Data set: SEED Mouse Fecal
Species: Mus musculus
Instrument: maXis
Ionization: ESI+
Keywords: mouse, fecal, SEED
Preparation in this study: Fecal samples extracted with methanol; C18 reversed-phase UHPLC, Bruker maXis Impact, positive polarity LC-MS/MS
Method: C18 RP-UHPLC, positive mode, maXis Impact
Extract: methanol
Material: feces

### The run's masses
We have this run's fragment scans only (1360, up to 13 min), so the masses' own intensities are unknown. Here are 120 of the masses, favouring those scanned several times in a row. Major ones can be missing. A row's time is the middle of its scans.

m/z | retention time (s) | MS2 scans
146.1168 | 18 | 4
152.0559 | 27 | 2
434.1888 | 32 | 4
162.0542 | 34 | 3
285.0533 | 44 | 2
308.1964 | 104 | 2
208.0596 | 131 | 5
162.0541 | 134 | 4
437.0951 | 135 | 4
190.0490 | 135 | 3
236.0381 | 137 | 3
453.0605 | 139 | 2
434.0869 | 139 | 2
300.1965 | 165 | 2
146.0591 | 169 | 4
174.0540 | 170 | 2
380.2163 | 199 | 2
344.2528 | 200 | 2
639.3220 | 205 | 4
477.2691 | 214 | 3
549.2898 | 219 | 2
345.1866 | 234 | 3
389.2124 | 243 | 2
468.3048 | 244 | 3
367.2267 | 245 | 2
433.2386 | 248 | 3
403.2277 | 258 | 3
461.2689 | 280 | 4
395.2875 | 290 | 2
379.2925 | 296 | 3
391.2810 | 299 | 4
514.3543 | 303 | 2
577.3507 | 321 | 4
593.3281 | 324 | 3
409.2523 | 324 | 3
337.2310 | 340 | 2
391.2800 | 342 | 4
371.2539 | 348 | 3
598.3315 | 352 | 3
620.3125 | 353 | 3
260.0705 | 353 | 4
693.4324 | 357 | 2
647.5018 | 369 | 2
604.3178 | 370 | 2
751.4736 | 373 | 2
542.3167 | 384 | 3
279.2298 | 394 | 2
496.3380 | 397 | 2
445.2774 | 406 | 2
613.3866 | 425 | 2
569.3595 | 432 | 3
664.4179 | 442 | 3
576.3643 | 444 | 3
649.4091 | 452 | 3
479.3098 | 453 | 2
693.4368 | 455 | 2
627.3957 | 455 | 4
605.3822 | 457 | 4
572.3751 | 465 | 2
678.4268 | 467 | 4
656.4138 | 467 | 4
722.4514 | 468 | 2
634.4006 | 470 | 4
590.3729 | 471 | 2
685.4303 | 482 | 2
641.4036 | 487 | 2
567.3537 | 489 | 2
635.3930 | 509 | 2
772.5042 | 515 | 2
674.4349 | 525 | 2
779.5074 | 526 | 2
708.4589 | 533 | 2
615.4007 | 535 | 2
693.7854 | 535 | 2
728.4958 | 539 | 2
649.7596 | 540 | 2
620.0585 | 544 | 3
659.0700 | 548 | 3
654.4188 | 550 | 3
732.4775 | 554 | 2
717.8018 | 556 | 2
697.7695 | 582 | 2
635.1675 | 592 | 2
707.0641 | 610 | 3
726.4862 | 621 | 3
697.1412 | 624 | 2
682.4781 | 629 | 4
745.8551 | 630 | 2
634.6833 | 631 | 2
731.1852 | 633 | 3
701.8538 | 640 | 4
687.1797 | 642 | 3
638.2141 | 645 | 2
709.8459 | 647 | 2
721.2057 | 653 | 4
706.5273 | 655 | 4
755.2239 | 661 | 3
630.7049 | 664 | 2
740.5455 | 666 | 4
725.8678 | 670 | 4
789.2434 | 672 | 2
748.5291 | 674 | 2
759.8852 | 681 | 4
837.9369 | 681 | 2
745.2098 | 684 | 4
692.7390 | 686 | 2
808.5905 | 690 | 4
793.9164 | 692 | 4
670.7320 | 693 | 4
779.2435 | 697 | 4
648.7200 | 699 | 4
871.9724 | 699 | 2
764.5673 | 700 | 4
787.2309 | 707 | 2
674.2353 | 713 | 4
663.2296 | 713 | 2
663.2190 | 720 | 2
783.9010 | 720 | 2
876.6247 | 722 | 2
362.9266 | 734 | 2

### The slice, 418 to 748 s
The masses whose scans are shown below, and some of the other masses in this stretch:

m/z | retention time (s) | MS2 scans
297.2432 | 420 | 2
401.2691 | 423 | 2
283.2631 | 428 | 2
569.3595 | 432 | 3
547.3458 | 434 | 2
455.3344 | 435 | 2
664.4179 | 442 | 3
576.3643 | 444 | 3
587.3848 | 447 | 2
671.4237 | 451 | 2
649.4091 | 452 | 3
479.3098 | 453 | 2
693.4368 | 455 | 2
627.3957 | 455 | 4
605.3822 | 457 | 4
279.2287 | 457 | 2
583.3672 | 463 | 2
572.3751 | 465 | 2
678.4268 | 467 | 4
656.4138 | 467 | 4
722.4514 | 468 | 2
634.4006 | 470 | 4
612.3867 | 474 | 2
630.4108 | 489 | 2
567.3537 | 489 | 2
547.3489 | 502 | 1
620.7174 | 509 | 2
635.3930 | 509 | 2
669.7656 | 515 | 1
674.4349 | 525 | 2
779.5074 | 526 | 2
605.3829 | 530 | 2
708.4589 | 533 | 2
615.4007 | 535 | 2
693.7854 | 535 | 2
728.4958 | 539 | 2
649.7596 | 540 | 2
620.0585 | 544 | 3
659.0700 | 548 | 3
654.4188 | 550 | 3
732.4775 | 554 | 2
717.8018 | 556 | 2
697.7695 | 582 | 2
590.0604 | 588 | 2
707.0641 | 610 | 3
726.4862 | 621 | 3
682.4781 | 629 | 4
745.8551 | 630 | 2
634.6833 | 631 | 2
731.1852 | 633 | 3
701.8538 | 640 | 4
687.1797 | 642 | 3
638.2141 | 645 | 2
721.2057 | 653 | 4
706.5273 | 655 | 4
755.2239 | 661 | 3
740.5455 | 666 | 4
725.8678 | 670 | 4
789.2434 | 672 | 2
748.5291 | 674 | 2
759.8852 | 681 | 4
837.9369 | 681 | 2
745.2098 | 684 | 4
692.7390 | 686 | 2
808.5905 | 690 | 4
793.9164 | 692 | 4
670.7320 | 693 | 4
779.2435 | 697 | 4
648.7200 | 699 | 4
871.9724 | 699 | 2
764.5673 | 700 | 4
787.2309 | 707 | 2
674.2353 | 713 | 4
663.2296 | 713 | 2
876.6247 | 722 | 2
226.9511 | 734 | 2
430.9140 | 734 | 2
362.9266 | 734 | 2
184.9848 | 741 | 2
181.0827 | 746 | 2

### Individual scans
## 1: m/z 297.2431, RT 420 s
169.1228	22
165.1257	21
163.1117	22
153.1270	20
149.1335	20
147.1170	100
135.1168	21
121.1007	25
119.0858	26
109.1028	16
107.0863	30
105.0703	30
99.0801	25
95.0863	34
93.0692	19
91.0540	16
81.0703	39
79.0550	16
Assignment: Ion formula probably C18H33O3+. A better scan would help confirm this.
Fragment ions:
165.1257 = C11H17O+
163.1117 = C11H15O+
153.1270 = C10H17O+
147.1170 = C11H15+
135.1168 = C10H15+
121.1007 = C9H13+
119.0858 = C9H11+
105.0703 = C8H9+
99.0801 = C6H11O+
95.0863 = C7H11+
93.0692 = C7H9+
91.0540 = C7H7+
81.0703 = C6H9+
79.0550 = C6H7+

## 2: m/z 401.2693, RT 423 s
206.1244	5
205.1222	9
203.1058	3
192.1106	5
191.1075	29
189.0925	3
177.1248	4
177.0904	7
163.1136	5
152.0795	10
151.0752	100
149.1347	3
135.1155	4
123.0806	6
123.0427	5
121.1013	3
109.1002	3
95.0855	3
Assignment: [M+H]+ of C25H36O4; best candidate, uncertain: 11'-carboxy-gamma-tocotrienol, CC(=CCCC1(C)CCc2cc(O)c(C)c(C)c2O1)CCC=C(C)CCC(=O)O.
Fragment ions:
205.1222 = C13H17O2+
177.0904 = C11H13O2+
151.0752 = C9H11O2+
123.0806 = C8H11O+
123.0427 = C7H7O2+
Possible structures for C25H36O4 [M+H]+ (probability):
11'-carboxy-gamma-tocotrienol, CC(=CCCC1(C)CCc2cc(O)c(C)c(C)c2O1)CCC=C(C)CCC(=O)O: 55%
something else: 45%

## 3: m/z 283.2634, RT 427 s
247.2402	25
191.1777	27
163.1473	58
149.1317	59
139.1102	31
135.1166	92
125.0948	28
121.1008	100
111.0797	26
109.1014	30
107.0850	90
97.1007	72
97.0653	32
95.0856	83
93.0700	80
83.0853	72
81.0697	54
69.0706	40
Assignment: Ion formula C18H35O2+; adduct and structure open. Class: Fatty Acyls.
Fragment ions:
247.2402 = C18H31+ (loss of 2 H2O)
149.1317 = C11H17+
139.1102 = C9H15O+
135.1166 = C10H15+
125.0948 = C8H13O+
121.1008 = C9H13+
111.0797 = C7H11O+
109.1014 = C8H13+
107.0850 = C8H11+
97.1007 = C7H13+
97.0653 = C6H9O+
95.0856 = C7H11+
93.0700 = C7H9+
83.0853 = C6H11+
81.0697 = C6H9+
69.0706 = C5H9+

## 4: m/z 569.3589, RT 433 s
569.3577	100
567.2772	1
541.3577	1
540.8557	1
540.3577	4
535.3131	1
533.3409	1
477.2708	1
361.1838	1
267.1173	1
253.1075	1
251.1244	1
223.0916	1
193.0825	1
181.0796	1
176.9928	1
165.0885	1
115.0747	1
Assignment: Neutral losses: 2 H2O to 533.3409. No confident formula. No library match.

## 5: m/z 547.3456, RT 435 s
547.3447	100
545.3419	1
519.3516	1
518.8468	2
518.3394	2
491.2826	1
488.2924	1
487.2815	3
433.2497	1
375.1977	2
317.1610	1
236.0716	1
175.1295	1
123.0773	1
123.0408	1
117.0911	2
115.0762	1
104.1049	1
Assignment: Neutral losses: CO to 519.3516, C4H8 to 491.2826. Fragments with one fitting formula: 117.0911 C6H13O2+, 104.1049 C5H14NO+. No confident formula. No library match.

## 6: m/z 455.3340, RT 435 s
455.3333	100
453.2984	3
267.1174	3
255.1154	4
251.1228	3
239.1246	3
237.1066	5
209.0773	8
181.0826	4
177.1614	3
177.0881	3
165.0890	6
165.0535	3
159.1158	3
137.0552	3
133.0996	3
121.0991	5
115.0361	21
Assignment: Ion formula probably C24H48NaO6+. A better scan would help confirm this.
Fragment ions:
455.3333 = precursor
181.0826 = C8H14NaO3+
159.1158 = C12H15+
137.0552 = C6H10NaO2+
133.0996 = C10H13+
115.0361 = C3H8NaO3+

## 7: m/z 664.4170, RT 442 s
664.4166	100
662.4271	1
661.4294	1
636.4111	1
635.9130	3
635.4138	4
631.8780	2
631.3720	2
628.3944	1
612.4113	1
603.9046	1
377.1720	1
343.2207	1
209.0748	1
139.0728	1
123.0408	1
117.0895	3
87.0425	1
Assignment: Neutral losses: 2 H2O to 628.3944. Fragments with one fitting formula: 87.0425 C4H7O2+. No confident formula. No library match.

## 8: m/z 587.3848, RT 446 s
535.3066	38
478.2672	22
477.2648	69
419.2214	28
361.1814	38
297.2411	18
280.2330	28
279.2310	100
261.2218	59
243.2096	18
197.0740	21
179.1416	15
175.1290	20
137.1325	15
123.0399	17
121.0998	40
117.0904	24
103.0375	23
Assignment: Fragments with one fitting formula: 137.1325 C10H17+, 103.0375 C4H7O3+. No confident formula. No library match.

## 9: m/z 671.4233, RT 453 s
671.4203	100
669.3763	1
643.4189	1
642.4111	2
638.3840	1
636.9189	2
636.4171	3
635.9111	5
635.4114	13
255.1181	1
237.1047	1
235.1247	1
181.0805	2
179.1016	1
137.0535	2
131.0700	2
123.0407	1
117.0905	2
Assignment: Ion formula probably C38H59N2O8+.

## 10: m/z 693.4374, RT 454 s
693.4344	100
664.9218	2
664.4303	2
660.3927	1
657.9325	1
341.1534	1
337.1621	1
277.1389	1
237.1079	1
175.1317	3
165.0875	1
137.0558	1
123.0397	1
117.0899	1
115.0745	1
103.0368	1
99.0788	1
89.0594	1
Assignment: Fragments with one fitting formula: 89.0594 C4H9O2+. No confident formula. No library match.

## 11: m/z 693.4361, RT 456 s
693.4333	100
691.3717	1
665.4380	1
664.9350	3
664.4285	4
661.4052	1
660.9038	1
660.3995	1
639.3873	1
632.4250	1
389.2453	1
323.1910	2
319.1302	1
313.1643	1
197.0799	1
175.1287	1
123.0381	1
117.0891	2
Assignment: Neutral losses: CO to 665.4380, CH4O to 661.4052. No confident formula. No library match.

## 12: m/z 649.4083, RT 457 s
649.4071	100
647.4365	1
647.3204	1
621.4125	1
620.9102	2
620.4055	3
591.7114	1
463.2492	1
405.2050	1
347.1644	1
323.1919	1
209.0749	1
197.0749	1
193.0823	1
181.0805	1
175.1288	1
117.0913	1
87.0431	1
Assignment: Neutral losses: CO to 621.4125. Fragments with one fitting formula: 117.0913 C6H13O2+, 87.0431 C4H7O2+. No confident formula. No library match.

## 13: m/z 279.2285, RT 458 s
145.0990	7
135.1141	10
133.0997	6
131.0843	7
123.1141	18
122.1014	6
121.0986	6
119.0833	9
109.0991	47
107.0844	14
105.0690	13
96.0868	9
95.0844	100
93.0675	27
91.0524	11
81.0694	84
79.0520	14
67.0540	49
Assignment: Ion formula C18H31O2+; adduct and structure open. Class: Fatty Acyls.
Fragment ions:
145.0990 = C11H13+
133.0997 = C10H13+
131.0843 = C10H11+
119.0833 = C9H11+
109.0991 = C8H13+
107.0844 = C8H11+
105.0690 = C8H9+
95.0844 = C7H11+
91.0524 = C7H7+
81.0694 = C6H9+
67.0540 = C5H7+

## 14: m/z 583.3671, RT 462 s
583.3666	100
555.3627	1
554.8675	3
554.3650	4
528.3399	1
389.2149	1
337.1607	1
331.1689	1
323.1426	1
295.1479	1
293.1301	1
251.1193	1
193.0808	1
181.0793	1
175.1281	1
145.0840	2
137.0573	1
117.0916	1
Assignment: Fragments with one fitting formula: 117.0916 C6H13O2+. No confident formula. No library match.

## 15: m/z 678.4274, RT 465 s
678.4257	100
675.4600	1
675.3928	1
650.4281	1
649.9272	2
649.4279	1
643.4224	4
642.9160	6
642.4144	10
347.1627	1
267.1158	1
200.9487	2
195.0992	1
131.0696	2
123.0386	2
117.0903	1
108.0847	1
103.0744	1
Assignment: Neutral losses: CO to 650.4281. No confident formula. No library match.

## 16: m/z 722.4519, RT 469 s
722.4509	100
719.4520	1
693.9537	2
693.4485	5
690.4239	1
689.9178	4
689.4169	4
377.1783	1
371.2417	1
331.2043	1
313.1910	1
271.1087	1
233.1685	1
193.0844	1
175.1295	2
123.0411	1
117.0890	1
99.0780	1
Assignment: Neutral losses: CH4O to 690.4239. No confident formula. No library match.

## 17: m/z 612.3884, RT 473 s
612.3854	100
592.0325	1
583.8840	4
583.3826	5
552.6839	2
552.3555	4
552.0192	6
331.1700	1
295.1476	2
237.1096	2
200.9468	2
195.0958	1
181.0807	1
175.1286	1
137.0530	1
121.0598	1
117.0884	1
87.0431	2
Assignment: Fragments with one fitting formula: 87.0431 C4H7O2+. No confident formula. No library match.

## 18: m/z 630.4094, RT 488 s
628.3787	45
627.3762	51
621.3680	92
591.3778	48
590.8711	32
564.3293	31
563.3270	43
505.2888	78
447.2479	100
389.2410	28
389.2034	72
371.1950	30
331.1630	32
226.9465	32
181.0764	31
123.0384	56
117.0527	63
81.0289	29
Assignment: Fragments with one fitting formula: 117.0527 C5H9O3+. No confident formula. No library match.

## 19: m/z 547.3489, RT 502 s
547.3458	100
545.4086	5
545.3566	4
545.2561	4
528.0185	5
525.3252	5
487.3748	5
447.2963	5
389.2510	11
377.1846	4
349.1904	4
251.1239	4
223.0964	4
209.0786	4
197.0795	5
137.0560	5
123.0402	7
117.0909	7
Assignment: No confident formula. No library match.

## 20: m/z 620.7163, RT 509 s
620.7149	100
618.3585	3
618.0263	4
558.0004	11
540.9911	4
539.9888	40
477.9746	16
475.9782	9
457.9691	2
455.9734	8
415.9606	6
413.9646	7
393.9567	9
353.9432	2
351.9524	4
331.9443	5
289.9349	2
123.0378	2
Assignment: Reads as inorganic or metal-containing ion.

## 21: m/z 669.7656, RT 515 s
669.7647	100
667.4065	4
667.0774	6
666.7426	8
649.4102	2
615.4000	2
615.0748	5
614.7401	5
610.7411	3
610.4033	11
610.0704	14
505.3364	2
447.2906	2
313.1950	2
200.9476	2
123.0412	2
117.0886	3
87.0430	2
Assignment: Fragments with one fitting formula: 87.0430 C4H7O2+. No confident formula. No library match.

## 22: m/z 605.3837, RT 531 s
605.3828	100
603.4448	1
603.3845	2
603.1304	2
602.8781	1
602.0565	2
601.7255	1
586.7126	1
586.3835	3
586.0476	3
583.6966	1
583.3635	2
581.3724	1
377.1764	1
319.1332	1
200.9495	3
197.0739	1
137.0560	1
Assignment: No confident formula. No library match.

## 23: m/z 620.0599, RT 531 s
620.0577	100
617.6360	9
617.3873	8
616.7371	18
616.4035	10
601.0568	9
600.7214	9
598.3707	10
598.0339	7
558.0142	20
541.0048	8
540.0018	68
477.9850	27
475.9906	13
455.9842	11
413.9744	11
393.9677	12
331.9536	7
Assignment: Reads as inorganic or metal-containing ion.

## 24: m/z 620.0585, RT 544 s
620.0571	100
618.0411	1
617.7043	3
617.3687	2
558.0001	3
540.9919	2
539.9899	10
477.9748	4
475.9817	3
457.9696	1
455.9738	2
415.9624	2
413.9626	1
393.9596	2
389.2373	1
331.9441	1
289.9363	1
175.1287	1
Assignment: Reads as inorganic or metal-containing ion.

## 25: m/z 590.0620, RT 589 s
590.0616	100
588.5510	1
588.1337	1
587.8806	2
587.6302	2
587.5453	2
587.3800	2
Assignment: Reads as inorganic or metal-containing ion.

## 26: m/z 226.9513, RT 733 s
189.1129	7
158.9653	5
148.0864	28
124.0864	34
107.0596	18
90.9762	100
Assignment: Reads as salt cluster ion. A better scan would help confirm this.

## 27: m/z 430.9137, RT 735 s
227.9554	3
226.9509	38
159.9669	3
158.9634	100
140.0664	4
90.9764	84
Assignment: Reads as salt cluster ion.

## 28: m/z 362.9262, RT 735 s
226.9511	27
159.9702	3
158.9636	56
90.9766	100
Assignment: Reads as salt cluster ion.

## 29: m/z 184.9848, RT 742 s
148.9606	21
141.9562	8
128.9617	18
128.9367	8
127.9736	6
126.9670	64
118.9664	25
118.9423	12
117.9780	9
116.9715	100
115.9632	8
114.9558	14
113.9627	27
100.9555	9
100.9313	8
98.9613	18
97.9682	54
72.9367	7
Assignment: Reads as inorganic or metal-containing ion.

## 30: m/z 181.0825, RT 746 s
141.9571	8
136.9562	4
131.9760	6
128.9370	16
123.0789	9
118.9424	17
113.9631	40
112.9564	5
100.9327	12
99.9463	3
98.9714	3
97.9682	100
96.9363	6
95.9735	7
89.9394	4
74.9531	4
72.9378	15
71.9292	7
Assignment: Reads as inorganic or metal-containing ion.

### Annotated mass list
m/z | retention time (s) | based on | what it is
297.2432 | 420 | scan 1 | tentatively C18H33O3+
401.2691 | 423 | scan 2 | tentatively 11'-carboxy-gamma-tocotrienol, C25H36O4 [M+H]+
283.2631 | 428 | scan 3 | C18H35O2+
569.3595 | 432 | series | likely an ethoxylated polymer, one of a series 44.026 Da apart in neutral mass
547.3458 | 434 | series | likely an ethoxylated polymer, one of a series 44.026 Da apart in neutral mass
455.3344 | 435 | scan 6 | tentatively C24H48NaO6+
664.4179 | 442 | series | likely an ethoxylated polymer, one of a series 44.026 Da apart in neutral mass
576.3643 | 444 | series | likely an ethoxylated polymer, one of a series 44.026 Da apart in neutral mass
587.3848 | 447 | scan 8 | unassigned
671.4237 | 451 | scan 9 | tentatively C38H59N2O8+
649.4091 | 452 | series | likely an ethoxylated polymer, one of a series 44.026 Da apart in neutral mass
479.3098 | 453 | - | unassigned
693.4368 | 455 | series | likely an ethoxylated polymer, one of a series 44.026 Da apart in neutral mass
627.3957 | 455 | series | likely an ethoxylated polymer, one of a series 44.026 Da apart in neutral mass
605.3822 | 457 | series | likely an ethoxylated polymer, one of a series 44.026 Da apart in neutral mass
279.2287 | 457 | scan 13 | C18H31O2+
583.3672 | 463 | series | likely an ethoxylated polymer, one of a series 44.026 Da apart in neutral mass
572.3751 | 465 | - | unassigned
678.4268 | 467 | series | likely an ethoxylated polymer, one of a series 44.026 Da apart in neutral mass
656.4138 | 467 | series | likely an ethoxylated polymer, one of a series 44.026 Da apart in neutral mass
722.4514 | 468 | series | likely an ethoxylated polymer, one of a series 44.026 Da apart in neutral mass
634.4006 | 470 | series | likely an ethoxylated polymer, one of a series 44.026 Da apart in neutral mass
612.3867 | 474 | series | likely an ethoxylated polymer, one of a series 44.026 Da apart in neutral mass
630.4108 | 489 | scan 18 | unassigned
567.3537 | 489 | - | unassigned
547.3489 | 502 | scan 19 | unassigned
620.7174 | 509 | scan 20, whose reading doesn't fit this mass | unassigned
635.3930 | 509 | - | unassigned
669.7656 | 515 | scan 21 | unassigned
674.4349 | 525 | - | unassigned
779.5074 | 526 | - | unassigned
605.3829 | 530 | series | likely an ethoxylated polymer, one of a series 44.026 Da apart in neutral mass
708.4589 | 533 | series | likely an ethoxylated polymer, one of a series 44.026 Da apart in neutral mass
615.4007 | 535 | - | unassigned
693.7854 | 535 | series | likely an ethoxylated polymer, one of a series 44.026 Da apart in neutral mass
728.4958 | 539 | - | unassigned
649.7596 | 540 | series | likely an ethoxylated polymer, one of a series 44.026 Da apart in neutral mass
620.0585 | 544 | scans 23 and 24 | probably an inorganic or metal-containing ion, in a PEG-type series, so probably a contaminant
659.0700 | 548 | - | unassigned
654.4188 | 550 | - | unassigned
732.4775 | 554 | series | likely an ethoxylated polymer, one of a series 44.026 Da apart in neutral mass
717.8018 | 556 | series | likely an ethoxylated polymer, one of a series 44.026 Da apart in neutral mass
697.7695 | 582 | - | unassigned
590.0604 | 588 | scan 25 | probably an inorganic or metal-containing ion
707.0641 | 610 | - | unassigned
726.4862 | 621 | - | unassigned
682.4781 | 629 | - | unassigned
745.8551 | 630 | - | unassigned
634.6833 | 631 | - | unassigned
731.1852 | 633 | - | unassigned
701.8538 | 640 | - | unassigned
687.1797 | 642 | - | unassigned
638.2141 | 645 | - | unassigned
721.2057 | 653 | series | likely an ethoxylated polymer, one of a series 44.026 Da apart in neutral mass
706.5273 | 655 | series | likely an ethoxylated polymer, one of a series 44.026 Da apart in neutral mass
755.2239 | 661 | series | likely an ethoxylated polymer, one of a series 44.026 Da apart in neutral mass
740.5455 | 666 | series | likely an ethoxylated polymer, one of a series 44.026 Da apart in neutral mass
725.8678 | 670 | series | likely an ethoxylated polymer, one of a series 44.026 Da apart in neutral mass
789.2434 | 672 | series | likely an ethoxylated polymer, one of a series 44.026 Da apart in neutral mass
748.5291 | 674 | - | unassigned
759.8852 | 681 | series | likely an ethoxylated polymer, one of a series 44.026 Da apart in neutral mass
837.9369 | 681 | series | likely an ethoxylated polymer, one of a series 44.026 Da apart in neutral mass
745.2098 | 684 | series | likely an ethoxylated polymer, one of a series 44.026 Da apart in neutral mass
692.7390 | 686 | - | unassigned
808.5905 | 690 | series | likely an ethoxylated polymer, one of a series 44.026 Da apart in neutral mass
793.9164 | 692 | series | likely an ethoxylated polymer, one of a series 44.026 Da apart in neutral mass
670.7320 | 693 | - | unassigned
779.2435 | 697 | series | likely an ethoxylated polymer, one of a series 44.026 Da apart in neutral mass
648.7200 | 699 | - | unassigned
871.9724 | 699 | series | likely an ethoxylated polymer, one of a series 44.026 Da apart in neutral mass
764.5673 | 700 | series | likely an ethoxylated polymer, one of a series 44.026 Da apart in neutral mass
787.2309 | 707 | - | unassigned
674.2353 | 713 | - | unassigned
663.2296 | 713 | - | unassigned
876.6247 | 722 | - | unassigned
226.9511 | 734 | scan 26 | probably a salt cluster ion
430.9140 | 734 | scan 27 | probably a salt cluster ion
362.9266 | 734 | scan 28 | probably a salt cluster ion
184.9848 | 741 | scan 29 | probably an inorganic or metal-containing ion
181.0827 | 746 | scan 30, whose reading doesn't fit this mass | unassigned